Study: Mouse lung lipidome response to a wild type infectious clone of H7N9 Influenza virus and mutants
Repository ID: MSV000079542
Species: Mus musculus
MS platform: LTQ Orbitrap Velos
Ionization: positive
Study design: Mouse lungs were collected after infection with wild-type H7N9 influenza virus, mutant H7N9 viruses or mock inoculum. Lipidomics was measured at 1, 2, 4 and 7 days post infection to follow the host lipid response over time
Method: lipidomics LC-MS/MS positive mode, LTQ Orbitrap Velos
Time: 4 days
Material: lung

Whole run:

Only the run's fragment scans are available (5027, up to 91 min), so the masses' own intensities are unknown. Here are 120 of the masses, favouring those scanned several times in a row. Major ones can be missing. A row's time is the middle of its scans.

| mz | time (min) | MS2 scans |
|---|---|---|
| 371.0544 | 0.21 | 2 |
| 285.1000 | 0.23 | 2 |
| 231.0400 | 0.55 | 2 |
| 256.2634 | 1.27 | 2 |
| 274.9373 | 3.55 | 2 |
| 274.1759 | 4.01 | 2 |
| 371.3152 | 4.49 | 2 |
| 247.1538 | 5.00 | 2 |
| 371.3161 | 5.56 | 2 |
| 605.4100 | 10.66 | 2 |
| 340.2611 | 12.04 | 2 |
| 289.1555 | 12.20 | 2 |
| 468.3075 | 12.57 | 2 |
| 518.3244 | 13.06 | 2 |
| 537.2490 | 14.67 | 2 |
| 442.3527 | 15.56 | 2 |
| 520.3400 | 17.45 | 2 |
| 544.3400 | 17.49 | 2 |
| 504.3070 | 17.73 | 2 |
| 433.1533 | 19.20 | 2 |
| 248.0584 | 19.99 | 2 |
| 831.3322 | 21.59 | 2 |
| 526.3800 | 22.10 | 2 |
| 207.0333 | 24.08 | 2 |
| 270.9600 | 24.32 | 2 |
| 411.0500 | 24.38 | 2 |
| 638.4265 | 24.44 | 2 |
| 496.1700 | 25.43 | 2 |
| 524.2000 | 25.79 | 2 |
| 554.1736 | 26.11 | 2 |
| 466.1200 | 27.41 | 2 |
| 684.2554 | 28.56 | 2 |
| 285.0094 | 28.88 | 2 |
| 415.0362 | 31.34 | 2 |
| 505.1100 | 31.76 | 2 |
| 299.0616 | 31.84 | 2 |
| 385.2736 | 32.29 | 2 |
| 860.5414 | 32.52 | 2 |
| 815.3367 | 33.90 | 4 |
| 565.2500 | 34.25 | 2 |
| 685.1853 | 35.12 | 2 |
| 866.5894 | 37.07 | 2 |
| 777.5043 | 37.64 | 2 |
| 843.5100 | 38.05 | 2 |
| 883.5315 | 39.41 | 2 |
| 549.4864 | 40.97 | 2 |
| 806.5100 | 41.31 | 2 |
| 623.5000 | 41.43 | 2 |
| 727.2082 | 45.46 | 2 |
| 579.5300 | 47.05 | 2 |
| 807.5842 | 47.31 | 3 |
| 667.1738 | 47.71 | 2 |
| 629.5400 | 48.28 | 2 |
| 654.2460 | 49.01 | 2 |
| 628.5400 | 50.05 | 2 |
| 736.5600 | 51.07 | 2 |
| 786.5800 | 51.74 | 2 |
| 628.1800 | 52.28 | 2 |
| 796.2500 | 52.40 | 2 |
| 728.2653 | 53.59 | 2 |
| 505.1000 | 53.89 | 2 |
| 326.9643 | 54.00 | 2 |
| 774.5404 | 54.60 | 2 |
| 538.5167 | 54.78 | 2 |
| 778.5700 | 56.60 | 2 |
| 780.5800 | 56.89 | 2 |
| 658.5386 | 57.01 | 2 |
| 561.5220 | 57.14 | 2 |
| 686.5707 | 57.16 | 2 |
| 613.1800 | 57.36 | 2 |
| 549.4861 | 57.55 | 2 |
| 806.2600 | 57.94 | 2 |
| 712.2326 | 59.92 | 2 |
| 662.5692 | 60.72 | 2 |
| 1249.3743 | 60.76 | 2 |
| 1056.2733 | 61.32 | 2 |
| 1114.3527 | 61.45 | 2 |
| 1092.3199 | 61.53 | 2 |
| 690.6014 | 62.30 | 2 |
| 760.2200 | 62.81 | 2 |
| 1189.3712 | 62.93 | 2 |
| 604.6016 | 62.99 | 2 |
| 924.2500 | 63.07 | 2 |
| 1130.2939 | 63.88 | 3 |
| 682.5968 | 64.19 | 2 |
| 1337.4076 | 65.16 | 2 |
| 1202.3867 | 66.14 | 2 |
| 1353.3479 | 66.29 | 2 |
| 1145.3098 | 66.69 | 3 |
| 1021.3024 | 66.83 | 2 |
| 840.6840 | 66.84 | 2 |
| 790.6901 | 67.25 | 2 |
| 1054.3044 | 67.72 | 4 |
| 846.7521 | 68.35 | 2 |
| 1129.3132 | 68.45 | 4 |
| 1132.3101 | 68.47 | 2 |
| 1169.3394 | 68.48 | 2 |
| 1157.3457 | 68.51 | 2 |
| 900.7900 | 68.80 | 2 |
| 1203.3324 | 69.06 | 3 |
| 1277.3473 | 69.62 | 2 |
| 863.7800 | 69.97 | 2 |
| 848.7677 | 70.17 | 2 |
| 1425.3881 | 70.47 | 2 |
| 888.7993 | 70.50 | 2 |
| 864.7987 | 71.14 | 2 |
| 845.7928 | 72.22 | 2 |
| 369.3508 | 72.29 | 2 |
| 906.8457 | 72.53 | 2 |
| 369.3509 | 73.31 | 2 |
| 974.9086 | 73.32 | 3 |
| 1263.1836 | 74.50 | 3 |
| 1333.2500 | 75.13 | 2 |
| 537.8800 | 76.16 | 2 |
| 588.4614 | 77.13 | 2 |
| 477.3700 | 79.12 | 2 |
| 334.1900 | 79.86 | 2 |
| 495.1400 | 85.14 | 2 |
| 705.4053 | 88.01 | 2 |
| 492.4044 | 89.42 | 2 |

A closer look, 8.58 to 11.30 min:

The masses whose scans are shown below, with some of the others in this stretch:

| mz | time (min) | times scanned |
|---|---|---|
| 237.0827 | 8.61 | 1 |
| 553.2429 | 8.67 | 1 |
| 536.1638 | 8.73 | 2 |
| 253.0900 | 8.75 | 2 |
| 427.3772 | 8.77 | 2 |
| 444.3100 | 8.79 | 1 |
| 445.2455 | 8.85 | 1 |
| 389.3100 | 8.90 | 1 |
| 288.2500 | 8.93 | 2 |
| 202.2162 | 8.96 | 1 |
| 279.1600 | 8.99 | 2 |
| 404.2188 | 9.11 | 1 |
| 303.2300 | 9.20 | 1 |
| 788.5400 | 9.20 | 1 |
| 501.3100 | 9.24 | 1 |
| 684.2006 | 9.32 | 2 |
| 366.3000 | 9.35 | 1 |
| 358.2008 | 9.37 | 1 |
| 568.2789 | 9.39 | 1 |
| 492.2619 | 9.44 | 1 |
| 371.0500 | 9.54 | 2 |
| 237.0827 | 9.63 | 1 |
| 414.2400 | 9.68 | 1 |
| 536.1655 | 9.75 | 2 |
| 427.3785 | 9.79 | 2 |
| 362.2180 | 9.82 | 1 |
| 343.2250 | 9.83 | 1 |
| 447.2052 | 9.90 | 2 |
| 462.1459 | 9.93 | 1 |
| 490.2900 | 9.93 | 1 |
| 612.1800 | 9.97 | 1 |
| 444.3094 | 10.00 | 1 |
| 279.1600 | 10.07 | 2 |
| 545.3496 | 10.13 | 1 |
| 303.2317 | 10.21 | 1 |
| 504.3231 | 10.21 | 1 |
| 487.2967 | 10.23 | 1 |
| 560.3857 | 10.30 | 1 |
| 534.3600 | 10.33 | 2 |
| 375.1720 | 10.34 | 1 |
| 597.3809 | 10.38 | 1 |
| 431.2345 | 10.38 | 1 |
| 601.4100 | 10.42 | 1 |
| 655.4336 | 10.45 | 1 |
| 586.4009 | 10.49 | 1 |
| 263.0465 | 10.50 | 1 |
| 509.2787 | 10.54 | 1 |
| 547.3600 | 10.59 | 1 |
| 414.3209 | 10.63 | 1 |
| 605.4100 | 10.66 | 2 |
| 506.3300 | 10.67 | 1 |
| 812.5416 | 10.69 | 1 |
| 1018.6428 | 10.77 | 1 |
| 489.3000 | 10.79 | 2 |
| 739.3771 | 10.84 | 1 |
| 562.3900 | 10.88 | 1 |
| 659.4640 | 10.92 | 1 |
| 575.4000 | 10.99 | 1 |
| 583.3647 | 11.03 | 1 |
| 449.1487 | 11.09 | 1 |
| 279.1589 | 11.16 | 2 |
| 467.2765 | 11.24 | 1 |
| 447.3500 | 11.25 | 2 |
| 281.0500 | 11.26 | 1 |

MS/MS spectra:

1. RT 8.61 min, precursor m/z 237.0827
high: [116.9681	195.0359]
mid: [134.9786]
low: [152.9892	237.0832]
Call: Reads as inorganic or metal-containing ion.

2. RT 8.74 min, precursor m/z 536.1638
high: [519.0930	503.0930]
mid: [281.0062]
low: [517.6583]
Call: Reads as siloxane background ion. This scan alone may not settle the call.

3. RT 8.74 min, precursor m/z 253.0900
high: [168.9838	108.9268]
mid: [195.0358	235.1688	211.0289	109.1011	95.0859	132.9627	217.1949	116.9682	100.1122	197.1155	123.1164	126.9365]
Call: Low-mass fragments fit 123.1164 C9H15+, 109.1011 C8H13+, 95.0859 C7H11+. No formula scored well. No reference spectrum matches.

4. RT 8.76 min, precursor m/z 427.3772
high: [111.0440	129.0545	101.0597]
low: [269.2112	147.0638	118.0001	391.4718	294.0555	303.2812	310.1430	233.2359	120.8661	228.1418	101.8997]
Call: Likely formula C26H50O4 ([M+H]+, ion C26H51O4+).
Chance of each structure for C26H50O4 [M+H]+:
  bis(8-methylnonyl) hexanedioate, CC(C)CCCCCCCOC(=O)CCCCC(=O)OCCCCCCCC(C)C 21%
  didecyl hexanedioate, CCCCCCCCCCOC(=O)CCCCC(=O)OCCCCCCCCCC 8%
  bis(5-methyl-2-propan-2-ylhexyl) hexanedioate, CC(C)CCC(COC(=O)CCCCC(=O)OCC(CCC(C)C)C(C)C)C(C)C 3%
  not listed 68%
Fragment ions:
  101.0597: C5H9O2+
  111.0440: C6H7O2+
  129.0545: C6H9O3+
  269.2112: C16H29O3+

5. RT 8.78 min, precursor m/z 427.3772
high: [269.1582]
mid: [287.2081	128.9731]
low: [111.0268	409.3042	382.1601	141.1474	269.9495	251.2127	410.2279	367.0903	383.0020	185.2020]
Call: The ion is C26H51O4+. This scan alone may not settle the call. Much of the strong signal is not assigned to this ion.

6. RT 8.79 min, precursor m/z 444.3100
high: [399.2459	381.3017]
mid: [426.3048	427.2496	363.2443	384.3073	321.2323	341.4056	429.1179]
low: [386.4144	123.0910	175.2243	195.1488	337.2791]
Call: Ion formula probably C27H42NO4+. Much of the strong signal is not assigned to this ion.

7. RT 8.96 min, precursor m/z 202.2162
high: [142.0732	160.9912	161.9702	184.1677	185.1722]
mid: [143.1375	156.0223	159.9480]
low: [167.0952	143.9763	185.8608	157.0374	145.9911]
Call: Ion formula probably C12H28NO+. Much of the strong signal is not assigned to this ion.

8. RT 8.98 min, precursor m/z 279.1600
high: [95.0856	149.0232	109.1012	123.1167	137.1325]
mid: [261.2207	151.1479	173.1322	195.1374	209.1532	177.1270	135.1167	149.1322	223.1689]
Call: Likely formula C16H22O4 ([M+H]+, ion C16H23O4+). Class: Benzene and substituted derivatives.
Fragment ions:
  95.0856: C7H11+
  109.1012: C8H13+
  123.1167: C9H15+
  135.1167: C10H15+
  137.1325: C10H17+
  149.0232: C8H5O3+
  149.1322: C11H17+
  151.1479: C11H19+
  173.1322: C13H17+
  177.1270: C12H17O+
  195.1374: C12H19O2+ (loss of C4H4O2)
  209.1532: C13H21O2+ (loss of C3H2O2)
  223.1689: C14H23O2+ (loss of C2O2)

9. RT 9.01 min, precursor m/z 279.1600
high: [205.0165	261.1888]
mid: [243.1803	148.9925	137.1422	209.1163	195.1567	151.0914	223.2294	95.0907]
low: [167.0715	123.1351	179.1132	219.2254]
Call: The ion is C16H23O4+. This scan alone may not settle the call. Much of the strong signal is not assigned to this ion.

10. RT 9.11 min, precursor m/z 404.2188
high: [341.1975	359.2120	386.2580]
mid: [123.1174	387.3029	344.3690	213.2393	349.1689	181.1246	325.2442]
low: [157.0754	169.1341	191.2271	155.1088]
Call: Low-mass fragments fit 169.1341 C9H17N2O+, 157.0754 C10H9N2+, 123.1174 C9H15+. No formula scored well. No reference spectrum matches.

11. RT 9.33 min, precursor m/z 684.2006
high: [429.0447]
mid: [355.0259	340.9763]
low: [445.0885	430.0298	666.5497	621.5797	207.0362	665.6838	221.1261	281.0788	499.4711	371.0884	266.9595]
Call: Reads as siloxane background ion. This scan alone may not settle the call.

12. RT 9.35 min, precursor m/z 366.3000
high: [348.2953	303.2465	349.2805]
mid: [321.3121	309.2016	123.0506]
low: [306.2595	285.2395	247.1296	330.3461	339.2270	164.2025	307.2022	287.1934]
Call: Ion formula probably C22H40NO3+. Much of the strong signal is not assigned to this ion.

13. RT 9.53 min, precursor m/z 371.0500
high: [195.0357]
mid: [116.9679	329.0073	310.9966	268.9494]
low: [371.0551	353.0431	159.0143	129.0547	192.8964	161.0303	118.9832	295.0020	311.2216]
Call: Candidate ion formulas, none certain: C15H13F2N2O5S+ 0.41. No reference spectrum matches.

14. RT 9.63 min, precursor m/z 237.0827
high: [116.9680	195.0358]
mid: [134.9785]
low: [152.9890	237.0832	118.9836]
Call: Reads as inorganic or metal-containing ion.

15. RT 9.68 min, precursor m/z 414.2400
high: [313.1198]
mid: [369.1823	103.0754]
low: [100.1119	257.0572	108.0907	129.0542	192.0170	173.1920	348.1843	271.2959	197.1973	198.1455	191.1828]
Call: Neutral losses: C2H7N to 369.1823. Low-mass fragments fit 103.0754 C5H11O2+, 100.1119 C6H14N+. No formula scored well. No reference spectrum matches.

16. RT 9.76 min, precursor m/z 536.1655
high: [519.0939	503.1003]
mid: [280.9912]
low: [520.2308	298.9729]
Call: Reads as siloxane background ion. This scan alone may not settle the call.

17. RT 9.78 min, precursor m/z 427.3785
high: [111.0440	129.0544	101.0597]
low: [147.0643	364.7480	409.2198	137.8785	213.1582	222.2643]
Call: Likely formula C26H50O4 ([M+H]+, ion C26H51O4+).
Chance of each structure for C26H50O4 [M+H]+:
  bis(8-methylnonyl) hexanedioate, CC(C)CCCCCCCOC(=O)CCCCC(=O)OCCCCCCCC(C)C 21%
  didecyl hexanedioate, CCCCCCCCCCOC(=O)CCCCC(=O)OCCCCCCCCCC 8%
  bis(5-methyl-2-propan-2-ylhexyl) hexanedioate, CC(C)CCC(COC(=O)CCCCC(=O)OCC(CCC(C)C)C(C)C)C(C)C 3%
  not listed 68%
Fragment ions:
  101.0597: C5H9O2+
  111.0440: C6H7O2+
  129.0544: C6H9O3+
  147.0643: C6H11O4+

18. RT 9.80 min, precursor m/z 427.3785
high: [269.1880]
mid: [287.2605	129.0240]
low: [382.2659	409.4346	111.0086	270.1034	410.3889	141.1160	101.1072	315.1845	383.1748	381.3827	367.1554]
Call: The ion is C26H51O4+. This scan alone may not settle the call. Much of the strong signal is not assigned to this ion.

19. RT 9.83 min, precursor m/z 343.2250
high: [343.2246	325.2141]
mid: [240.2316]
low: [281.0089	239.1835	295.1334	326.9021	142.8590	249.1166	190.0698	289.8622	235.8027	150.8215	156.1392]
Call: Neutral losses: H2O to 325.2141. Candidate ion formulas, none certain: C17H32ClN4O+ 0.15. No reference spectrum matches.

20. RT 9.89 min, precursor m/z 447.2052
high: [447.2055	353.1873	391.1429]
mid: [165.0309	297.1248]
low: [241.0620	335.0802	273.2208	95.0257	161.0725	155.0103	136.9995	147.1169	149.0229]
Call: Neutral losses: C4H8 to 391.1429. Candidate ion formulas, none certain: C21H37O6P2+ 0.38. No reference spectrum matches.

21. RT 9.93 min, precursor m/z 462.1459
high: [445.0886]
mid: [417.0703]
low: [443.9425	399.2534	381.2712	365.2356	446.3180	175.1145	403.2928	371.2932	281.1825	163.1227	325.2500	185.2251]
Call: Reads as siloxane background ion. This scan alone may not settle the call.

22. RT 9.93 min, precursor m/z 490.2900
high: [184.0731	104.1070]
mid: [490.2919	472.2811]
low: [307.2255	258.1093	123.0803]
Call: Lipid: LPC 16:3 (C24H44NO7P, [M+H]+).
Fragment ions:
  104.1070: C5H14NO+
  184.0731: C5H15NO4P+
  472.2811: C24H43NO6P+ (loss of H2O)
  490.2919: C24H45NO7P+ precursor

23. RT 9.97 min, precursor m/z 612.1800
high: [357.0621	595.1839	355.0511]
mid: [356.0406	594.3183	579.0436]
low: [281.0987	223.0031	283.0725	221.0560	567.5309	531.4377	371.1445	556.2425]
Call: Reads as siloxane background ion. This scan alone may not settle the call.

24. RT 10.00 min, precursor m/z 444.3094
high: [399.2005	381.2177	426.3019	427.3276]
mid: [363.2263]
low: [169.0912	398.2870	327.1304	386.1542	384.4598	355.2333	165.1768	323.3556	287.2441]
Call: Ion formula probably C27H42NO4+. Much of the strong signal is not assigned to this ion.

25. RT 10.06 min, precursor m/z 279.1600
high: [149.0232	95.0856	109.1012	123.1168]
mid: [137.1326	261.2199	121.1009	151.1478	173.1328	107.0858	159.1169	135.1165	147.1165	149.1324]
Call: Likely formula C16H22O4 ([M+H]+, ion C16H23O4+).
Fragment ions:
  95.0856: C7H11+
  107.0858: C8H11+
  109.1012: C8H13+
  121.1009: C9H13+
  123.1168: C9H15+
  135.1165: C10H15+
  137.1326: C10H17+
  147.1165: C11H15+
  149.0232: C8H5O3+
  149.1324: C11H17+
  151.1478: C11H19+
  159.1169: C12H15+
  173.1328: C13H17+

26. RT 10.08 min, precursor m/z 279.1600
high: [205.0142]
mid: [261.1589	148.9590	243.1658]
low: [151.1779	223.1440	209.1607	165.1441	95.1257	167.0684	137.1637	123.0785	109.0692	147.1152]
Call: The ion is C16H23O4+. This scan alone may not settle the call. Much of the strong signal is not assigned to this ion.

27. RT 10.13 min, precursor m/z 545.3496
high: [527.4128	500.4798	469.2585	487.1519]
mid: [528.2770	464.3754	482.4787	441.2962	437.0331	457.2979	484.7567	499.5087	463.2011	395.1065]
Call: Ion formula probably C31H50N2O4P+. Another ion of the same compound would help confirm this. Much of the strong signal is not assigned to this ion.

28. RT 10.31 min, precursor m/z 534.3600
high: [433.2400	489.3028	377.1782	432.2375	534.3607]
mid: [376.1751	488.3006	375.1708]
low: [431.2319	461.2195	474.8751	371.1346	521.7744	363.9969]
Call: Neutral losses: C2H7N to 489.3028. Candidate ion formulas, none certain: C31H52NO4S+ 0.22. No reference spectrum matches.

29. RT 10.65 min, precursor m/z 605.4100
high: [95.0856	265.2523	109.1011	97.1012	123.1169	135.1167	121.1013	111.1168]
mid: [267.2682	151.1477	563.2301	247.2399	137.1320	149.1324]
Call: Low-mass fragments fit 151.1477 C11H19+, 149.1324 C11H17+, 137.1320 C10H17+, 135.1167 C10H15+, 123.1169 C9H15+, 121.1013 C9H13+, 111.1168 C8H15+, 109.1011 C8H13+, 97.1012 C7H13+, 95.0856 C7H11+. Candidate ion formulas, none certain: C40H58ClO2+ 0.11. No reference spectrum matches.

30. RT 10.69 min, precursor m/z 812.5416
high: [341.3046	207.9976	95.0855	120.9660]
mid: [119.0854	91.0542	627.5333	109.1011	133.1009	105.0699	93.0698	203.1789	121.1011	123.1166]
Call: PS 38:4, C44H78NO10P, [M+H]+ (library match).
Fragment ions:
  91.0542: C7H7+
  93.0698: C7H9+
  95.0855: C7H11+
  105.0699: C8H9+
  109.1011: C8H13+
  119.0854: C9H11+
  121.1011: C9H13+
  123.1166: C9H15+
  133.1009: C10H13+
  203.1789: C15H23+
  341.3046: C21H41O3+
  627.5333: C41H71O4+

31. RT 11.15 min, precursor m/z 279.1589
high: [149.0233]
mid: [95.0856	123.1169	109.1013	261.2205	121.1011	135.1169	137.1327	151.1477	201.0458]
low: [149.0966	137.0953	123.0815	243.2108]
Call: Likely formula C16H22O4 ([M+H]+, ion C16H23O4+).
Fragment ions:
  95.0856: C7H11+
  109.1013: C8H13+
  121.1011: C9H13+
  123.1169: C9H15+
  135.1169: C10H15+
  137.0953: C9H13O+
  137.1327: C10H17+
  149.0233: C8H5O3+
  149.0966: C10H13O+
  151.1477: C11H19+

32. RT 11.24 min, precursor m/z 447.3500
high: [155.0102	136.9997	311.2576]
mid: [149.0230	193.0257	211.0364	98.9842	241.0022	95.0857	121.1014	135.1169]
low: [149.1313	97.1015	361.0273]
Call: Low-mass fragments fit 135.1169 C10H15+, 121.1014 C9H13+, 97.1015 C7H13+, 95.0857 C7H11+. No formula scored well. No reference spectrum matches.

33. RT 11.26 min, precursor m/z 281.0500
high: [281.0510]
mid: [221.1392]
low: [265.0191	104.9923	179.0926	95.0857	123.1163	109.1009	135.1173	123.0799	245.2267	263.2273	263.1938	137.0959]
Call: Low-mass fragments fit 95.0857 C7H11+. No formula scored well. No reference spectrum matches.

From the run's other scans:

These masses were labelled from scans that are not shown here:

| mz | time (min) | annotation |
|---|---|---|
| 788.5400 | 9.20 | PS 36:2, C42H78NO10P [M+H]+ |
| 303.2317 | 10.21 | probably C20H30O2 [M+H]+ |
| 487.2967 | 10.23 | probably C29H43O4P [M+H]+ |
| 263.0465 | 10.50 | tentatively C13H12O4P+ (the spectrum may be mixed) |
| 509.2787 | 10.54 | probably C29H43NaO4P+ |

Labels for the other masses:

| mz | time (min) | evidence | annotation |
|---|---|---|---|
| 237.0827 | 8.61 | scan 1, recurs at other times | probably an inorganic or metal-containing ion (perhaps background, or a peak's tail) |
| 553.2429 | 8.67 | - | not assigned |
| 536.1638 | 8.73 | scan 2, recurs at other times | probably a siloxane background ion (perhaps background, or a peak's tail) |
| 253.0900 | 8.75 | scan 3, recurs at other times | not assigned (perhaps background, or a peak's tail) |
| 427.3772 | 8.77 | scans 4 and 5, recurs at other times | probably C26H50O4 [M+H]+ (perhaps background, or a peak's tail) |
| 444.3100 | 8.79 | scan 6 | tentatively C27H42NO4+ (the spectrum may be mixed) |
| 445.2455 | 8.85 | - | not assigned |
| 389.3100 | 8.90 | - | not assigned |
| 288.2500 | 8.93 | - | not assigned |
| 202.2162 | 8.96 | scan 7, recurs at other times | tentatively C12H28NO+ (the spectrum may be mixed) (perhaps background, or a peak's tail) |
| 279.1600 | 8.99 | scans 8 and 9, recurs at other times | probably C16H22O4 [M+H]+ (perhaps background, or a peak's tail) |
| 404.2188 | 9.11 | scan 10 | not assigned |
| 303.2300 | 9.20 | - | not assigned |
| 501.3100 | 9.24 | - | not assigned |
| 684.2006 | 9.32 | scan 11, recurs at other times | probably a siloxane background ion (perhaps background, or a peak's tail) |
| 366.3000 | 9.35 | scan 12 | tentatively C22H40NO3+ (the spectrum may be mixed) |
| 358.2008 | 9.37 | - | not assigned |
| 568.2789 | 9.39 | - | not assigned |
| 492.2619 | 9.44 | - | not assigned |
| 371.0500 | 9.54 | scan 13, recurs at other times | not assigned (perhaps background, or a peak's tail) |
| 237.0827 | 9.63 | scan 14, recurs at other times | probably an inorganic or metal-containing ion (perhaps background, or a peak's tail) |
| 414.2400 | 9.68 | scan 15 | not assigned |
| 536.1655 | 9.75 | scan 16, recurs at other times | probably a siloxane background ion (perhaps background, or a peak's tail) |
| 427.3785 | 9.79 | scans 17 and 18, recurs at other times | probably C26H50O4 [M+H]+ (perhaps background, or a peak's tail) |
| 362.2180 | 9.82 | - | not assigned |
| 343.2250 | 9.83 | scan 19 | not assigned |
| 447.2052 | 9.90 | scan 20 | not assigned |
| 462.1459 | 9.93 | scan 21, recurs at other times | probably a siloxane background ion (perhaps background, or a peak's tail) |
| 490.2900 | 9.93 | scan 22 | LPC 16:3, C24H44NO7P [M+H]+ |
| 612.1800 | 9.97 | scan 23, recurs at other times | probably a siloxane background ion (perhaps background, or a peak's tail) |
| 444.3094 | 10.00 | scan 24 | tentatively C27H42NO4+ (the spectrum may be mixed) |
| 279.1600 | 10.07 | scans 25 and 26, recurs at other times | probably C16H22O4 [M+H]+ (perhaps background, or a peak's tail) |
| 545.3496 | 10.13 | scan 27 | tentatively C31H50N2O4P+ (the spectrum may be mixed) |
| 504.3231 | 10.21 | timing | probably [M+NH4]+ of the molecule that gives 487.2967 (C29H43O4P) |
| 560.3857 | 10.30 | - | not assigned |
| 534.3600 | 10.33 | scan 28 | not assigned |
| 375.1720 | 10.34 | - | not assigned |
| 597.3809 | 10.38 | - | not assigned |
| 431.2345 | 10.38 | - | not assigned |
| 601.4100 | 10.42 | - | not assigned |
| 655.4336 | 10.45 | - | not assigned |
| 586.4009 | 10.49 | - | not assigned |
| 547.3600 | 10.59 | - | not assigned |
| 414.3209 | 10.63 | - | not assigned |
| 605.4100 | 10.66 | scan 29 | not assigned |
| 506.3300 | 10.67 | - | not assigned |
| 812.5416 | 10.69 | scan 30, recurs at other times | putatively PS 38:4, C44H78NO10P [M+H]+ (perhaps background, or a peak's tail) |
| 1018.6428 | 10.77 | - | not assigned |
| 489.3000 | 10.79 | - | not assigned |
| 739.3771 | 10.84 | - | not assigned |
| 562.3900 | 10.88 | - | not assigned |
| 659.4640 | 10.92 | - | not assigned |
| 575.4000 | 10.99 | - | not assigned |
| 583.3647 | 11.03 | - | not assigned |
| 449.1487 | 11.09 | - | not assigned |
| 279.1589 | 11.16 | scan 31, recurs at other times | probably C16H22O4 [M+H]+ (perhaps background, or a peak's tail) |
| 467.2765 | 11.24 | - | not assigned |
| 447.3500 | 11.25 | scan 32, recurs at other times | not assigned (perhaps background, or a peak's tail) |
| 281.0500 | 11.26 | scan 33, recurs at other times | not assigned (perhaps background, or a peak's tail) |

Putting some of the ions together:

- At 10.23 min, 2 masses probably come from one molecule, C29H43O4P: 487.2967 [M+H]+ and 504.3231 [M+NH4]+.